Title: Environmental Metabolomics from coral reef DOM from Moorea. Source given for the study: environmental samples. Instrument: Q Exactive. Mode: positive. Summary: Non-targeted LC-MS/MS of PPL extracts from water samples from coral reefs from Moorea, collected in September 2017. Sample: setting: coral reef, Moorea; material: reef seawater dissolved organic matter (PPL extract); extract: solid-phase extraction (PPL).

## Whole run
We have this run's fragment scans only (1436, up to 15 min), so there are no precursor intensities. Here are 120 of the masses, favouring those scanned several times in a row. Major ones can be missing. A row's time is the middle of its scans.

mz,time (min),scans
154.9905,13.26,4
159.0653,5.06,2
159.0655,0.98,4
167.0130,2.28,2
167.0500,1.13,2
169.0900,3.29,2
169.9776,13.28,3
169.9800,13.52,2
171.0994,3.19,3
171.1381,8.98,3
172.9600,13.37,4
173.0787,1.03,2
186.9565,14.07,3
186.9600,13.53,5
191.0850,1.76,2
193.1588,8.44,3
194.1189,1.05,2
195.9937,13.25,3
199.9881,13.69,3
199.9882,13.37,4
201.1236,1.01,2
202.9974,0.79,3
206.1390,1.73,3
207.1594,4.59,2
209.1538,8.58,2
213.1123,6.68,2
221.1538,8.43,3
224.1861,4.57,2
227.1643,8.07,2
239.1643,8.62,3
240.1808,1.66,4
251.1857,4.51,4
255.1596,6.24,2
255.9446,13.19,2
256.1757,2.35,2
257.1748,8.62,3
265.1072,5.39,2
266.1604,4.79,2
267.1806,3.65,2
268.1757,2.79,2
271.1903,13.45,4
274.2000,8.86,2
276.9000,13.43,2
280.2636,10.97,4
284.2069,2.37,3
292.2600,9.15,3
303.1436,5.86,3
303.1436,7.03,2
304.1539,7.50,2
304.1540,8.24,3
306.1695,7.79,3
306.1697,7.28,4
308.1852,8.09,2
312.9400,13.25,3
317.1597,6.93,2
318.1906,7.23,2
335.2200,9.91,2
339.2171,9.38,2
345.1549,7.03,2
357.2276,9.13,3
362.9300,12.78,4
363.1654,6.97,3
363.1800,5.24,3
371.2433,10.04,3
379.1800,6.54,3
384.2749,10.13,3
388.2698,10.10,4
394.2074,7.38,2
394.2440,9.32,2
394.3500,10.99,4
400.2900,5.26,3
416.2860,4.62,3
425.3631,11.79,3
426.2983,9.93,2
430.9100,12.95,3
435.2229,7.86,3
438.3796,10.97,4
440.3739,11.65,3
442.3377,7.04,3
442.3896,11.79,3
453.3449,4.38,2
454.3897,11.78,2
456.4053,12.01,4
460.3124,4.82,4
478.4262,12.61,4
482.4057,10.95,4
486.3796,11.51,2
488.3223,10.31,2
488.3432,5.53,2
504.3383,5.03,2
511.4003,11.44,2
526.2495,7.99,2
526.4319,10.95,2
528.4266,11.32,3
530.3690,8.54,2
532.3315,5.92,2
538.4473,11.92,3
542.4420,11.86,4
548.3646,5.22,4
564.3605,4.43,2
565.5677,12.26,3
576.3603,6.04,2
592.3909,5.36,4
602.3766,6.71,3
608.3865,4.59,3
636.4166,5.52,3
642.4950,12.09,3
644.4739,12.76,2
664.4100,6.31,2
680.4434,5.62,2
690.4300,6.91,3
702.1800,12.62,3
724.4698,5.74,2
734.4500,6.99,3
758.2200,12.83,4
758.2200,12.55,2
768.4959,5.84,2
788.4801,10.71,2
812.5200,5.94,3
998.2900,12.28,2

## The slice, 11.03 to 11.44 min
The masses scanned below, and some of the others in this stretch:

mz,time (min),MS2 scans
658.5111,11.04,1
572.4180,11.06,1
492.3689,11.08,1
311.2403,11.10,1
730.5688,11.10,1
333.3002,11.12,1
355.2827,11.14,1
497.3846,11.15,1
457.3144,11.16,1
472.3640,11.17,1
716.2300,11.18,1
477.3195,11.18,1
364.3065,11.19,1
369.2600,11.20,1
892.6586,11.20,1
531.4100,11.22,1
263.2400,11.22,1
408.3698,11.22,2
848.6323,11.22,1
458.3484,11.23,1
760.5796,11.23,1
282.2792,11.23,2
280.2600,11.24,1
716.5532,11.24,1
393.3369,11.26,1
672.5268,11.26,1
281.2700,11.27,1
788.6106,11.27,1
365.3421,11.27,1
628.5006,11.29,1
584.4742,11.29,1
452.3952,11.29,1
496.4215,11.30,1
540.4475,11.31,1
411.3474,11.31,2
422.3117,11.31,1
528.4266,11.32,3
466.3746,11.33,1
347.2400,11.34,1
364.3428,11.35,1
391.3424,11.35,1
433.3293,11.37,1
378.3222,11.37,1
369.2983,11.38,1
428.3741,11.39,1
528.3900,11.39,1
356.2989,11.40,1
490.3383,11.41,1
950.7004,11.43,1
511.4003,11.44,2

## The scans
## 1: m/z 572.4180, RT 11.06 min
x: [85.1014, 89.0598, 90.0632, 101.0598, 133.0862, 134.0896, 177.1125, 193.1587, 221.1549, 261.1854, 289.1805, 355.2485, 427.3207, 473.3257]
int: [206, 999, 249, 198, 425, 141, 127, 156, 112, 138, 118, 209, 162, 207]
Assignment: Fragments with one fitting formula: 133.0862 C6H13O3+, 101.0598 C5H9O2+, 89.0598 C4H9O2+, 85.1014 C6H13+. Candidate ion formulas, none certain: C31H58NO8+ 0.17.

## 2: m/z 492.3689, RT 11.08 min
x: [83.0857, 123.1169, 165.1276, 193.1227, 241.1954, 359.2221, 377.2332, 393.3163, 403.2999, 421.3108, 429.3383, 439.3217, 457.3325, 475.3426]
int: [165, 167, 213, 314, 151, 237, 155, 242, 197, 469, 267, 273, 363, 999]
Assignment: The ion is C29H50NO5+.
Fragment ions:
- 83.0857 C6H11+
- 123.1169 C9H15+
- 165.1276 C11H17O+
- 193.1227 C12H17O2+
- 241.1954 C18H25+
- 377.2332 C22H33O5+
- 393.3163 C28H41O+
- 403.2999 C29H39O+
- 421.3108 C29H41O2+
- 429.3383 C28H45O3+ (loss of CH5NO2)
- 439.3217 C29H43O3+ (loss of 2 H2O + NH3)
- 457.3325 C29H45O4+ (loss of H2O + NH3)
- 475.3426 C29H47O5+ (loss of NH3)

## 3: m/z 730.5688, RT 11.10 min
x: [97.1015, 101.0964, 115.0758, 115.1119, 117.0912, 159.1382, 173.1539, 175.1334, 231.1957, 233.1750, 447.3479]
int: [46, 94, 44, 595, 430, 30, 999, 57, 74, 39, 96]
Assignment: Likely formula C37H76O12 ([M+NH4]+, ion C37H80NO12+). Class: Organooxygen compounds.
Fragment ions:
- 97.1015 C7H13+
- 101.0964 C6H13O+
- 115.0758 C6H11O2+
- 115.1119 C7H15O+
- 117.0912 C6H13O2+
- 173.1539 C10H21O2+
- 175.1334 C9H19O3+
- 231.1957 C13H27O3+
Structure candidates for C37H76O12 [M+NH4]+, most likely first:
- CCCCOCC(C)OCC(C)OCC(C)OCC(C)OCC(C)OCC(C)OCC(C)OCC(C)OCC(C)OCC(C)OCC(C)O (0.38)
- CCCCOC(C)COC(C)COC(C)COC(C)COC(C)COC(C)COC(C)COC(C)COC(C)COC(C)COC(C)CO (0.13)
- CCCCOCCCOCCCOCCCOCCCOCCCOCCCOCCCOCCCOCCCOCCCOCCCO (0.03)
- other (0.46)

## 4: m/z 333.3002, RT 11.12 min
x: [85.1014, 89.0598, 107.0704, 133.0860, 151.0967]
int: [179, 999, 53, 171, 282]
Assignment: Tentatively 2-[2-(2-tridecoxyethoxy)ethoxy]ethanol, CCCCCCCCCCCCCOCCOCCOCCO or a related isomer (C19H40O4, [M+H]+). Class: Organooxygen compounds.
Fragment ions:
- 85.1014 C6H13+
- 107.0704 C4H11O3+
- 151.0967 C6H15O4+

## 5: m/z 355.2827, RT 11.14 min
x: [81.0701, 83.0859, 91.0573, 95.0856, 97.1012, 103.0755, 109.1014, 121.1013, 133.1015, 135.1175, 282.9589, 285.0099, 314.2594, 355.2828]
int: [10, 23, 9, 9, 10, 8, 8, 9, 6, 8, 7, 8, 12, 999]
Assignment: Appears at about the same time as scan 4, and together they fit one molecule, C19H40O4, as [M+H]+ there and [M+Na]+ here. So this ion is probably C19H40NaO4+.
Fragment ions:
- 81.0701 C6H9+
- 83.0859 C6H11+
- 95.0856 C7H11+
- 97.1012 C7H13+
- 103.0755 C5H11O2+
- 109.1014 C8H13+
- 121.1013 C9H13+
- 133.1015 C10H13+
- 135.1175 C10H15+
- 355.2828 C19H40NaO4+ precursor

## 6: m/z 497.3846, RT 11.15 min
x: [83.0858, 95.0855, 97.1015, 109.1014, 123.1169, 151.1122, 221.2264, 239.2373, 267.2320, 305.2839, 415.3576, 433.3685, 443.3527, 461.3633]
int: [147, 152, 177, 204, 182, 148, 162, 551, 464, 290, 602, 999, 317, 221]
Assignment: Likely formula C29H52O6 ([M+H]+, ion C29H53O6+).
Fragment ions:
- 83.0858 C6H11+
- 95.0855 C7H11+
- 97.1015 C7H13+
- 109.1014 C8H13+
- 123.1169 C9H15+
- 151.1122 C10H15O+
- 221.2264 C16H29+
- 239.2373 C16H31O+
- 267.2320 C17H31O2+
- 305.2839 C21H37O+
- 415.3576 C28H47O2+
- 433.3685 C28H49O3+ (loss of CH2O2 + H2O)
- 443.3527 C29H47O3+ (loss of 3 H2O)
- 461.3633 C29H49O4+ (loss of 2 H2O)

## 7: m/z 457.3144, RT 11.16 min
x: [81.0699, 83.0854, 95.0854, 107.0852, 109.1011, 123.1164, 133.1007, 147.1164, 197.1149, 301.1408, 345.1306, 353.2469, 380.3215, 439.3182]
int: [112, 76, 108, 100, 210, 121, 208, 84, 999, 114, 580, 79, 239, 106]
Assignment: Fragments with one fitting formula: 147.1164 C11H15+, 133.1007 C10H13+, 123.1164 C9H15+, 109.1011 C8H13+, 107.0852 C8H11+, 95.0854 C7H11+, 83.0854 C6H11+, 81.0699 C6H9+.

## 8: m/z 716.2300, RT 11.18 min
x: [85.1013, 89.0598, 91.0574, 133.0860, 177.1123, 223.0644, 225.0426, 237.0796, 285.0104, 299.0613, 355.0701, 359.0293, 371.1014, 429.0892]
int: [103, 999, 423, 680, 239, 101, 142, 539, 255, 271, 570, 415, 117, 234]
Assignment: Likely siloxane background ion.

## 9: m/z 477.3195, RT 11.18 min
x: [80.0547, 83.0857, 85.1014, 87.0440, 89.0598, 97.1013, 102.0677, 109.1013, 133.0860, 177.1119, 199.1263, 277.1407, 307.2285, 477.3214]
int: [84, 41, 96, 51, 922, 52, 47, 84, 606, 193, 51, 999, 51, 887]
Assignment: Best ion formula, uncertain: C26H46NaO6+. This ion alone may not settle the call.
Fragment ions:
- 83.0857 C6H11+
- 85.1014 C6H13+
- 87.0440 C4H7O2+
- 97.1013 C7H13+
- 109.1013 C8H13+
- 277.1407 C14H22NaO4+
- 477.3214 C26H46NaO6+ precursor

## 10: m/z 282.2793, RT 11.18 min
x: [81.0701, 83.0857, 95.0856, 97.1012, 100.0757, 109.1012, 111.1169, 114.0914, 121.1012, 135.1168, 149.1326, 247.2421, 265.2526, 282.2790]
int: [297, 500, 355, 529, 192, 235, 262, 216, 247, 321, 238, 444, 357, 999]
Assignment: A weak lead: FA 18:1 amide, C18H35NO, [M+H]+.
Fragment ions:
- 81.0701 C6H9+
- 83.0857 C6H11+
- 95.0856 C7H11+
- 97.1012 C7H13+
- 100.0757 C5H10NO+
- 109.1012 C8H13+
- 111.1169 C8H15+
- 114.0914 C6H12NO+
- 121.1012 C9H13+
- 135.1168 C10H15+
- 149.1326 C11H17+
- 247.2421 C18H31+ (loss of H2O + NH3)
- 265.2526 C18H33O+ (loss of NH3)
- 282.2790 C18H36NO+ precursor

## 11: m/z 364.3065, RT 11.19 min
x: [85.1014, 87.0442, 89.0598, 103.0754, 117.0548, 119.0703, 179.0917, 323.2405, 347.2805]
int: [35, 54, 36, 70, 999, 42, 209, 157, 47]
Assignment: Tentatively methyl 2-[2-(2-dodecoxyethoxy)ethoxy]acetate, CCCCCCCCCCCCOCCOCCOCC(=O)OC or a related isomer (C19H38O5, [M+NH4]+).
Fragment ions:
- 87.0442 C4H7O2+
- 103.0754 C5H11O2+
- 117.0548 C5H9O3+
- 119.0703 C5H11O3+
- 179.0917 C7H15O5+
- 347.2805 C19H39O5+ (loss of NH3)

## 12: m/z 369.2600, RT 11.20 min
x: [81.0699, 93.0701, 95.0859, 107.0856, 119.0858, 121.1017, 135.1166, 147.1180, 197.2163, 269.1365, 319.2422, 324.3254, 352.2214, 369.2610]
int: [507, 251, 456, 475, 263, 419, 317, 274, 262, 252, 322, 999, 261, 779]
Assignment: Likely formula C19H38O5 ([M+Na]+, ion C19H38NaO5+). This ion alone may not settle the call.
Fragment ions:
- 81.0699 C6H9+
- 93.0701 C7H9+
- 95.0859 C7H11+
- 107.0856 C8H11+
- 119.0858 C9H11+
- 121.1017 C9H13+
- 135.1166 C10H15+
- 269.1365 C12H22NaO5+
- 369.2610 C19H38NaO5+ precursor

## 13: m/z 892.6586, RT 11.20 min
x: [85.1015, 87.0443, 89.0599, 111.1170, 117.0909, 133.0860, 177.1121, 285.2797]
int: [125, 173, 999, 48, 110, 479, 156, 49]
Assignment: Tentatively CCCCCCCCCCCCCCOCCOCCOCCOCCOCCOCCOCCOCCOCCOCCOCCOCCOCCOCCOCCO or a related isomer (C44H90O16, [M+NH4]+).
Fragment ions:
- 85.1015 C6H13+
- 87.0443 C4H7O2+
- 89.0599 C4H9O2+
- 111.1170 C8H15+
- 117.0909 C6H13O2+
- 133.0860 C6H13O3+
- 177.1121 C8H17O4+
- 285.2797 C18H37O2+
Structure candidates for C44H90O16 [M+NH4]+, most likely first:
- CCCCCCCCCCCCCCOCCOCCOCCOCCOCCOCCOCCOCCOCCOCCOCCOCCOCCOCCOCCO (0.33)
- other (0.67)

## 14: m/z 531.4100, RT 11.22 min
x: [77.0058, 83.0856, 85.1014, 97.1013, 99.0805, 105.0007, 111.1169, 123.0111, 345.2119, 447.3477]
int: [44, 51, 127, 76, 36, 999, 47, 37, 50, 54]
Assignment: Level 3: C30H58O5S | [M+H]+ | CCCCCCCCCCCCOC(=O)CCSCCC(=O)OCCCCCCC(O)CCCCC or isomer Branching and double-bond position are not determined by this spectrum.
Fragment ions:
- 77.0058 C2H5OS+
- 83.0856 C6H11+
- 85.1014 C6H13+
- 97.1013 C7H13+
- 105.0007 C3H5O2S+
- 111.1169 C8H15+
- 123.0111 C3H7O3S+

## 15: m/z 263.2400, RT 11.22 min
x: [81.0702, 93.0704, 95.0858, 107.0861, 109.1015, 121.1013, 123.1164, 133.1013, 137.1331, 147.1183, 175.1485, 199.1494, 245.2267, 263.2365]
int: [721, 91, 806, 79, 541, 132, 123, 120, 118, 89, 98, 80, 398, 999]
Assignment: Unknown.

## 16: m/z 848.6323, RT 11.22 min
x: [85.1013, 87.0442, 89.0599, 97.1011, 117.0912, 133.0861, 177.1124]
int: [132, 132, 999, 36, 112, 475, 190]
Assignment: Likely formula C42H86O15 ([M+NH4]+, ion C42H90NO15+).
Fragment ions:
- 85.1013 C6H13+
- 87.0442 C4H7O2+
- 89.0599 C4H9O2+
- 117.0912 C6H13O2+
- 133.0861 C6H13O3+
- 177.1124 C8H17O4+
Structure candidates for C42H86O15 [M+NH4]+, most likely first:
- CCCCCCCCCCCCCCOCCOCCOCCOCCOCCOCCOCCOCCOCCOCCOCCOCCOCCOCCO (0.47)
- other (0.53)

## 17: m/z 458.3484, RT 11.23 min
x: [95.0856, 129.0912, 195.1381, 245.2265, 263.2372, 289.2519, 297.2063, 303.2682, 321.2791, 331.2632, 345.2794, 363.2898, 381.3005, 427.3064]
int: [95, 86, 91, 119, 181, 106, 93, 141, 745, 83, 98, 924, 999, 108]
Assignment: Likely formula C25H44O6 ([M+NH4]+, ion C25H48NO6+).
Fragment ions:
- 95.0856 C7H11+
- 129.0912 C7H13O2+
- 195.1381 C12H19O2+
- 245.2265 C18H29+
- 263.2372 C18H31O+
- 297.2063 C17H29O4+
- 321.2791 C21H37O2+
- 331.2632 C22H35O2+
- 345.2794 C23H37O2+
- 363.2898 C23H39O3+
- 381.3005 C23H41O4+ (loss of C2H7NO2)
- 427.3064 C24H43O6+ (loss of CH5N)

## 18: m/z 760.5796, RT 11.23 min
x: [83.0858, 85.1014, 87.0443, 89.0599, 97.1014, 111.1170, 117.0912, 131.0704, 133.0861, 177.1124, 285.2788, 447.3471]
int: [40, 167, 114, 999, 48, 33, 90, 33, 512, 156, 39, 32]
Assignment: Likely formula C38H78O13 ([M+NH4]+, ion C38H82NO13+).
Fragment ions:
- 85.1014 C6H13+
- 87.0443 C4H7O2+
- 89.0599 C4H9O2+
- 97.1014 C7H13+
- 117.0912 C6H13O2+
- 133.0861 C6H13O3+
- 177.1124 C8H17O4+

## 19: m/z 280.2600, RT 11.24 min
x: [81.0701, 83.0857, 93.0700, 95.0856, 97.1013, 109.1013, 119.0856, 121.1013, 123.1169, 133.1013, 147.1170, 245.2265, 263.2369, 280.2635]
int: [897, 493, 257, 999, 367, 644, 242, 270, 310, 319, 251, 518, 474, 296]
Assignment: Unknown.

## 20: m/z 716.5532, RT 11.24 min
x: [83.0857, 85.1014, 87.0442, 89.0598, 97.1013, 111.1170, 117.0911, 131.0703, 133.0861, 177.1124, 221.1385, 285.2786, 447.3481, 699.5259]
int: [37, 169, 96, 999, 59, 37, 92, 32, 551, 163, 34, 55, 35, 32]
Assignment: Tentatively CCCCCCCCCCCCCCOCCOCCOCCOCCOCCOCCOCCOCCOCCOCCOCCO or a related isomer (C36H74O12, [M+NH4]+). Class: Organooxygen compounds.
Fragment ions:
- 85.1014 C6H13+
- 87.0442 C4H7O2+
- 89.0598 C4H9O2+
- 97.1013 C7H13+
- 117.0911 C6H13O2+
- 133.0861 C6H13O3+
- 177.1124 C8H17O4+
- 285.2786 C18H37O2+

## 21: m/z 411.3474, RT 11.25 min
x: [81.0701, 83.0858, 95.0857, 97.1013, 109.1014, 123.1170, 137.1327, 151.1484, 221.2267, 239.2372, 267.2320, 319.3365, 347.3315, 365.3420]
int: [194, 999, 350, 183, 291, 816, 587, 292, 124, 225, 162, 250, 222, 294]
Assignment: Likely formula C25H46O4 ([M+H]+, ion C25H47O4+).
Fragment ions:
- 81.0701 C6H9+
- 83.0858 C6H11+
- 95.0857 C7H11+
- 97.1013 C7H13+
- 109.1014 C8H13+
- 123.1170 C9H15+
- 137.1327 C10H17+
- 151.1484 C11H19+
- 221.2267 C16H29+
- 239.2372 C16H31O+
- 267.2320 C17H31O2+
- 319.3365 C23H43+ (loss of C2H4O4)
- 347.3315 C24H43O+ (loss of CH2O2 + H2O)
- 365.3420 C24H45O2+ (loss of CH2O2)

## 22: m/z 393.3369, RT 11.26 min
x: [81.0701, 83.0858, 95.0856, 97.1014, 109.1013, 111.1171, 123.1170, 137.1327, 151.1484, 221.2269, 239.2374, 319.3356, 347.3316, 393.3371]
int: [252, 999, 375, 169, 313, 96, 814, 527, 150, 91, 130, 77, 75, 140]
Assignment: Appears at about the same time as scan 21, and the two masses fit one molecule, C25H46O4, as [M+H]+ there and [M+H-H2O]+ here. The ion is then C25H45O3+.
Fragment ions:
- 81.0701 C6H9+
- 83.0858 C6H11+
- 95.0856 C7H11+
- 97.1014 C7H13+
- 109.1013 C8H13+
- 111.1171 C8H15+
- 123.1170 C9H15+
- 137.1327 C10H17+
- 151.1484 C11H19+
- 221.2269 C16H29+
- 239.2374 C16H31O+
- 319.3356 C23H43+ (loss of C2H2O3)
- 347.3316 C24H43O+ (loss of CH2O2)
- 393.3371 C25H45O3+ precursor

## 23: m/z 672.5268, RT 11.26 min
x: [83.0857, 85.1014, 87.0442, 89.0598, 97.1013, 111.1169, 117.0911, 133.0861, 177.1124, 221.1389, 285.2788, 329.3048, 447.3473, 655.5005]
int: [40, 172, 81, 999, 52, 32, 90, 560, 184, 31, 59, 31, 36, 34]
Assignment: Likely formula C34H70O11 ([M+NH4]+, ion C34H74NO11+).
Fragment ions:
- 85.1014 C6H13+
- 87.0442 C4H7O2+
- 89.0598 C4H9O2+
- 97.1013 C7H13+
- 117.0911 C6H13O2+
- 133.0861 C6H13O3+
- 177.1124 C8H17O4+
- 285.2788 C18H37O2+
Structure candidates for C34H70O11 [M+NH4]+, most likely first:
- CCCCCCCCCCCCCCOCCOCCOCCOCCOCCOCCOCCOCCOCCOCCO (0.50)
- other (0.50)

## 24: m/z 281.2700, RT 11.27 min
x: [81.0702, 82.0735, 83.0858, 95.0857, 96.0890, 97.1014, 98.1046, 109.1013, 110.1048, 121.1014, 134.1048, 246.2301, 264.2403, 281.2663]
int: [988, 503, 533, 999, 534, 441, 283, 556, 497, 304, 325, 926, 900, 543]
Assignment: Fragments with one fitting formula: 81.0702 C6H9+.

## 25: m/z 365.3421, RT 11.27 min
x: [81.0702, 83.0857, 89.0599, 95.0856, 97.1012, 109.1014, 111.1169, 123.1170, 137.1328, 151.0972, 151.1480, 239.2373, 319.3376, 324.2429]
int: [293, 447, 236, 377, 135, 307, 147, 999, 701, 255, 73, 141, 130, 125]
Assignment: The ion is C24H45O2+.
Fragment ions:
- 81.0702 C6H9+
- 83.0857 C6H11+
- 95.0856 C7H11+
- 97.1012 C7H13+
- 109.1014 C8H13+
- 111.1169 C8H15+
- 123.1170 C9H15+
- 137.1328 C10H17+
- 151.1480 C11H19+
- 239.2373 C16H31O+

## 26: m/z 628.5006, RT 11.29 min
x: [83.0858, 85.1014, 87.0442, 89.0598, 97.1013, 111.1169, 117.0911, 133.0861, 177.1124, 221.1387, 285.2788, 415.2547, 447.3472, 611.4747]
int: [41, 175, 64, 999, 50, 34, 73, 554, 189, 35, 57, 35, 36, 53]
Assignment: Level 3: related to the [M+NH4]+ ion of Polidocanol, CCCCCCCCCCCCOCCOCCOCCOCCOCCOCCOCCOCCOCCO, with +C2H4 (+28.0313 Da). Ion C32H70NO10+, neutral C32H66O10. Likely change: C2H4 more (chain two carbons longer, or two methyls).
Fragment ions:
- 83.0858 C6H11+
- 85.1014 C6H13+
- 87.0442 C4H7O2+
- 89.0598 C4H9O2+
- 97.1013 C7H13+
- 111.1169 C8H15+
- 117.0911 C6H13O2+
- 133.0861 C6H13O3+
- 177.1124 C8H17O4+
- 221.1387 C10H21O5+
- 285.2788 C18H37O2+
- 415.2547 C18H39O10+
- 611.4747 C32H67O10+ (loss of NH3)

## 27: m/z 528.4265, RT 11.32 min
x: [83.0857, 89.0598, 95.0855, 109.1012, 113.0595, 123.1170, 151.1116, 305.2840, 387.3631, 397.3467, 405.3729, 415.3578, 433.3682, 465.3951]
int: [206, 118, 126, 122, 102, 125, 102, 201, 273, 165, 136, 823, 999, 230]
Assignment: The ion is C30H58NO6+.
Fragment ions:
- 83.0857 C6H11+
- 95.0855 C7H11+
- 109.1012 C8H13+
- 113.0595 C6H9O2+
- 123.1170 C9H15+
- 151.1116 C10H15O+
- 305.2840 C21H37O+
- 387.3631 C27H47O+
- 397.3467 C28H45O+
- 405.3729 C27H49O2+
- 415.3578 C28H47O2+
- 433.3682 C28H49O3+
- 465.3951 C29H53O4+ (loss of CH5NO2)

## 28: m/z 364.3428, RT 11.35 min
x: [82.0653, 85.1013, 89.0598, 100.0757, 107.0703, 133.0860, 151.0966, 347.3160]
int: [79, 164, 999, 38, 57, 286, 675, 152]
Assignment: Tentatively 2-[2-(2-tetradecoxyethoxy)ethoxy]ethanol, CCCCCCCCCCCCCCOCCOCCOCCO or a related isomer (C20H42O4, [M+NH4]+).
Fragment ions:
- 85.1013 C6H13+
- 107.0703 C4H11O3+
- 151.0966 C6H15O4+
- 347.3160 C20H43O4+ (loss of NH3)

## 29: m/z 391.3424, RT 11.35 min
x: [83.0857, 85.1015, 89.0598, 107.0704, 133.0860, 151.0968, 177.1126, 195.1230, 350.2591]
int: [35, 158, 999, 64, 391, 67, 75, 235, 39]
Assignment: [M+H]+ of C22H46O5; probably 2-[2-[2-(2-tetradecoxyethoxy)ethoxy]ethoxy]ethanol, CCCCCCCCCCCCCCOCCOCCOCCOCCO or a near isomer.
Fragment ions:
- 85.1015 C6H13+
- 107.0704 C4H11O3+
- 151.0968 C6H15O4+
- 195.1230 C8H19O5+

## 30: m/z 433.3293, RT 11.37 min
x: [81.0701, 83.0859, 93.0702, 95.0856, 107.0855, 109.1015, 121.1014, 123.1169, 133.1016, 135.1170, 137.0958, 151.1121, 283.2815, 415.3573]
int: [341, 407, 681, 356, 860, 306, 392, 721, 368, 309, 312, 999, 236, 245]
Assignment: Elutes with scan 21, and the two masses fit one molecule, C25H46O4, as [M+H]+ there and [M+Na]+ here. That would make the ion C25H46NaO4+.
Fragment ions:
- 81.0701 C6H9+
- 83.0859 C6H11+
- 93.0702 C7H9+
- 95.0856 C7H11+
- 107.0855 C8H11+
- 109.1015 C8H13+
- 121.1014 C9H13+
- 123.1169 C9H15+
- 133.1016 C10H13+
- 135.1170 C10H15+
- 137.0958 C9H13O+
- 151.1121 C10H15O+

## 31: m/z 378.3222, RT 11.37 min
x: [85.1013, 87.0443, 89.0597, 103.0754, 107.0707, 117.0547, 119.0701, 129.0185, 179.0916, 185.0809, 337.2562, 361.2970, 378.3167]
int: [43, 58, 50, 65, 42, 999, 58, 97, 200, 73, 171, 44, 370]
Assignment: Tentatively methyl 2-[2-(2-tridecoxyethoxy)ethoxy]acetate, CCCCCCCCCCCCCOCCOCCOCC(=O)OC or a related isomer (C20H40O5, [M+NH4]+).
Fragment ions:
- 85.1013 C6H13+
- 87.0443 C4H7O2+
- 103.0754 C5H11O2+
- 107.0707 C4H11O3+
- 117.0547 C5H9O3+
- 119.0701 C5H11O3+
- 179.0916 C7H15O5+

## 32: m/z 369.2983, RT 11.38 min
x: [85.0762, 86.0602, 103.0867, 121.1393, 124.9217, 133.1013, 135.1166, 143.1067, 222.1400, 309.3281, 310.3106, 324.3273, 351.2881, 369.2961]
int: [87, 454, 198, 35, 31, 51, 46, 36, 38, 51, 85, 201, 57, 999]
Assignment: Appears at about the same time as scan 28, and the two masses fit one molecule, C20H42O4, as [M+NH4]+ there and [M+Na]+ here. That would make the ion C20H42NaO4+.

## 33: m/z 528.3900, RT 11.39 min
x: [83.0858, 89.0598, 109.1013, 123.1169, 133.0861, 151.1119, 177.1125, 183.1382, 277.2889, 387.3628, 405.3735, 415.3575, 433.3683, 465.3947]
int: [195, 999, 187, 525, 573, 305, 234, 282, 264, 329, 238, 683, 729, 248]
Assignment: Best ion formula, uncertain: C29H54NO7+.
Fragment ions:
- 83.0858 C6H11+
- 109.1013 C8H13+
- 123.1169 C9H15+
- 151.1119 C10H15O+
- 183.1382 C11H19O2+
- 277.2889 C20H37+
- 387.3628 C27H47O+
- 405.3735 C27H49O2+
- 415.3575 C28H47O2+
- 433.3683 C28H49O3+ (loss of CH5NO4)

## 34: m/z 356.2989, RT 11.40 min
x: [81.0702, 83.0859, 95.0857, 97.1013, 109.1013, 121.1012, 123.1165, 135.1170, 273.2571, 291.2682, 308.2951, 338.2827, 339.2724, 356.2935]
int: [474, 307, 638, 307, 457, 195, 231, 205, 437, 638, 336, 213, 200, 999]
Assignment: Ion C21H42NOS+; neutral C21H41NOS, RDBE 2; structure open.
Fragment ions:
- 81.0702 C6H9+
- 83.0859 C6H11+
- 95.0857 C7H11+
- 97.1013 C7H13+
- 109.1013 C8H13+
- 121.1012 C9H13+
- 123.1165 C9H15+
- 135.1170 C10H15+
- 273.2571 C20H33+
- 291.2682 C20H35O+
- 308.2951 C20H38NO+ (loss of CH4S)
- 339.2724 C21H39OS+ (loss of NH3)

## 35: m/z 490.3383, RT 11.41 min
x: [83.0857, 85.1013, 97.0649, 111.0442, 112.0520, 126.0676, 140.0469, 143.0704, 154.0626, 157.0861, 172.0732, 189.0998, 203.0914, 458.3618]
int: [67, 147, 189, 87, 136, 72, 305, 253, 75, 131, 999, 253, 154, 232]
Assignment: Fragments with one fitting formula: 157.0861 C8H13O3+, 143.0704 C7H11O3+, 111.0442 C6H7O2+, 97.0649 C6H9O+, 85.1013 C6H13+, 83.0857 C6H11+.

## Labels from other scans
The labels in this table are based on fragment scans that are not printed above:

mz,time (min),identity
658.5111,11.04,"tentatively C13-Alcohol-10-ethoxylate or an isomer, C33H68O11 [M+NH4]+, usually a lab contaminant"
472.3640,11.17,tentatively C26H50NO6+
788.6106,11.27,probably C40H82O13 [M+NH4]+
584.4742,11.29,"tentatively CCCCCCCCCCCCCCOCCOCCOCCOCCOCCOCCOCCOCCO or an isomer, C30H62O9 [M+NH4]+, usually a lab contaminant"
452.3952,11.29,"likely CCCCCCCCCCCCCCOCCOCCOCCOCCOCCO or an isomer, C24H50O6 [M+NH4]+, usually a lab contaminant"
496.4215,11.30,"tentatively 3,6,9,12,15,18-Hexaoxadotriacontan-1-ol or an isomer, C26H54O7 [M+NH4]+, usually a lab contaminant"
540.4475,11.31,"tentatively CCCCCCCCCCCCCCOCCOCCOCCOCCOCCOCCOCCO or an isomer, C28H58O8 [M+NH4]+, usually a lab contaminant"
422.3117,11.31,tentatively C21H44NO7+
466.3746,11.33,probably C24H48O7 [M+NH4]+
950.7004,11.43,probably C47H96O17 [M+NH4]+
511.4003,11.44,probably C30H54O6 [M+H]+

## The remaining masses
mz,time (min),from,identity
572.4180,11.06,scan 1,unassigned
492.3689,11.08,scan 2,C29H50NO5+
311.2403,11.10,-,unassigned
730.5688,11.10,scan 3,probably C37H76O12 [M+NH4]+
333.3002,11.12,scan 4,"tentatively 2-[2-(2-tridecoxyethoxy)ethoxy]ethanol or an isomer, C19H40O4 [M+H]+, usually a lab contaminant"
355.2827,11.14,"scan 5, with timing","probably [M+Na]+ of the molecule that gives 333.3002 (tentatively 2-[2-(2-tridecoxyethoxy)ethoxy]ethanol or an isomer), usually a lab contaminant"
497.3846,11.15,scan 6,probably C29H52O6 [M+H]+
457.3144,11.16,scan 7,unassigned
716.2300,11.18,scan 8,probably a siloxane background ion
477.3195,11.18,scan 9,tentatively C26H46NaO6+
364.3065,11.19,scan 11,"tentatively methyl 2-[2-(2-dodecoxyethoxy)ethoxy]acetate or an isomer, C19H38O5 [M+NH4]+, usually a lab contaminant"
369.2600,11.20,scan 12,probably C19H38O5 [M+Na]+
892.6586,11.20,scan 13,"tentatively CCCCCCCCCCCCCCOCCOCCOCCOCCOCCOCCOCCOCCOCCOCCOCCOCCOCCOCCOCCO or an isomer, C44H90O16 [M+NH4]+, usually a lab contaminant"
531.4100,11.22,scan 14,"tentatively CCCCCCCCCCCCOC(=O)CCSCCC(=O)OCCCCCCC(O)CCCCC or an isomer, C30H58O5S [M+H]+, usually a lab contaminant"
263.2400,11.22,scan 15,unassigned
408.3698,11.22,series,"likely an ethoxylated polymer, in a series with steps of C2H4O"
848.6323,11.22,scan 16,probably C42H86O15 [M+NH4]+
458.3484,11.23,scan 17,probably C25H44O6 [M+NH4]+
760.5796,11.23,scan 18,"probably C38H78O13 [M+NH4]+, in a PEG-type series, so probably a contaminant"
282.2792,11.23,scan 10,"tentatively FA 18:1 amide, C18H35NO [M+H]+, usually a lab contaminant"
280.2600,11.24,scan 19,unassigned
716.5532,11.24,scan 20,"tentatively CCCCCCCCCCCCCCOCCOCCOCCOCCOCCOCCOCCOCCOCCOCCOCCO or an isomer, C36H74O12 [M+NH4]+, usually a lab contaminant"
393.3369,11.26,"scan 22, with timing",probably [M+H-H2O]+ of the molecule that gives 411.3474 (C25H46O4)
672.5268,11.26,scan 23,"probably C34H70O11 [M+NH4]+, in a PEG-type series, so probably a contaminant"
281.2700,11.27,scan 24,unassigned
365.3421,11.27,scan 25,C24H45O2+
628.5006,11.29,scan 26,"probably C32H66O10 [M+NH4]+, in a PEG-type series, so probably a contaminant"
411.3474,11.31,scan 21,probably C25H46O4 [M+H]+
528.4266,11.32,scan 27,C30H58NO6+
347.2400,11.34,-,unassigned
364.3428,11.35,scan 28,"tentatively 2-[2-(2-tetradecoxyethoxy)ethoxy]ethanol or an isomer, C20H42O4 [M+NH4]+, usually a lab contaminant"
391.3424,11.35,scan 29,"likely 2-[2-[2-(2-tetradecoxyethoxy)ethoxy]ethoxy]ethanol or an isomer, C22H46O5 [M+H]+, usually a lab contaminant"
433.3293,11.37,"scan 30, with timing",probably [M+Na]+ of the molecule that gives 411.3474 (C25H46O4)
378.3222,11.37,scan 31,"tentatively methyl 2-[2-(2-tridecoxyethoxy)ethoxy]acetate or an isomer, C20H40O5 [M+NH4]+, usually a lab contaminant"
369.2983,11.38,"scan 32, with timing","probably [M+Na]+ of the molecule that gives 364.3428 (tentatively 2-[2-(2-tetradecoxyethoxy)ethoxy]ethanol or an isomer), usually a lab contaminant"
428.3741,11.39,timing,probably [M+NH4]+ of the molecule that gives 411.3474 (C25H46O4)
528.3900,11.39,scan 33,tentatively C29H54NO7+
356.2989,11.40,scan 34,C21H42NOS+
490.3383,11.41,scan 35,unassigned

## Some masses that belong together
- At 11.12 min, 2 masses probably come from one molecule, tentatively 2-[2-(2-tridecoxyethoxy)ethoxy]ethanol or an isomer (C19H40O4), usually a lab contaminant: 333.3002 [M+H]+ and 355.2827 [M+Na]+.
- At 11.31 min, 4 masses probably come from one molecule, C25H46O4: 411.3474 [M+H]+, 433.3293 [M+Na]+, 428.3741 [M+NH4]+ and 393.3369 [M+H-H2O]+.
- At 11.35 min, 2 masses probably come from one molecule, tentatively 2-[2-(2-tetradecoxyethoxy)ethoxy]ethanol or an isomer (C20H42O4), usually a lab contaminant: 364.3428 [M+NH4]+ and 369.2983 [M+Na]+.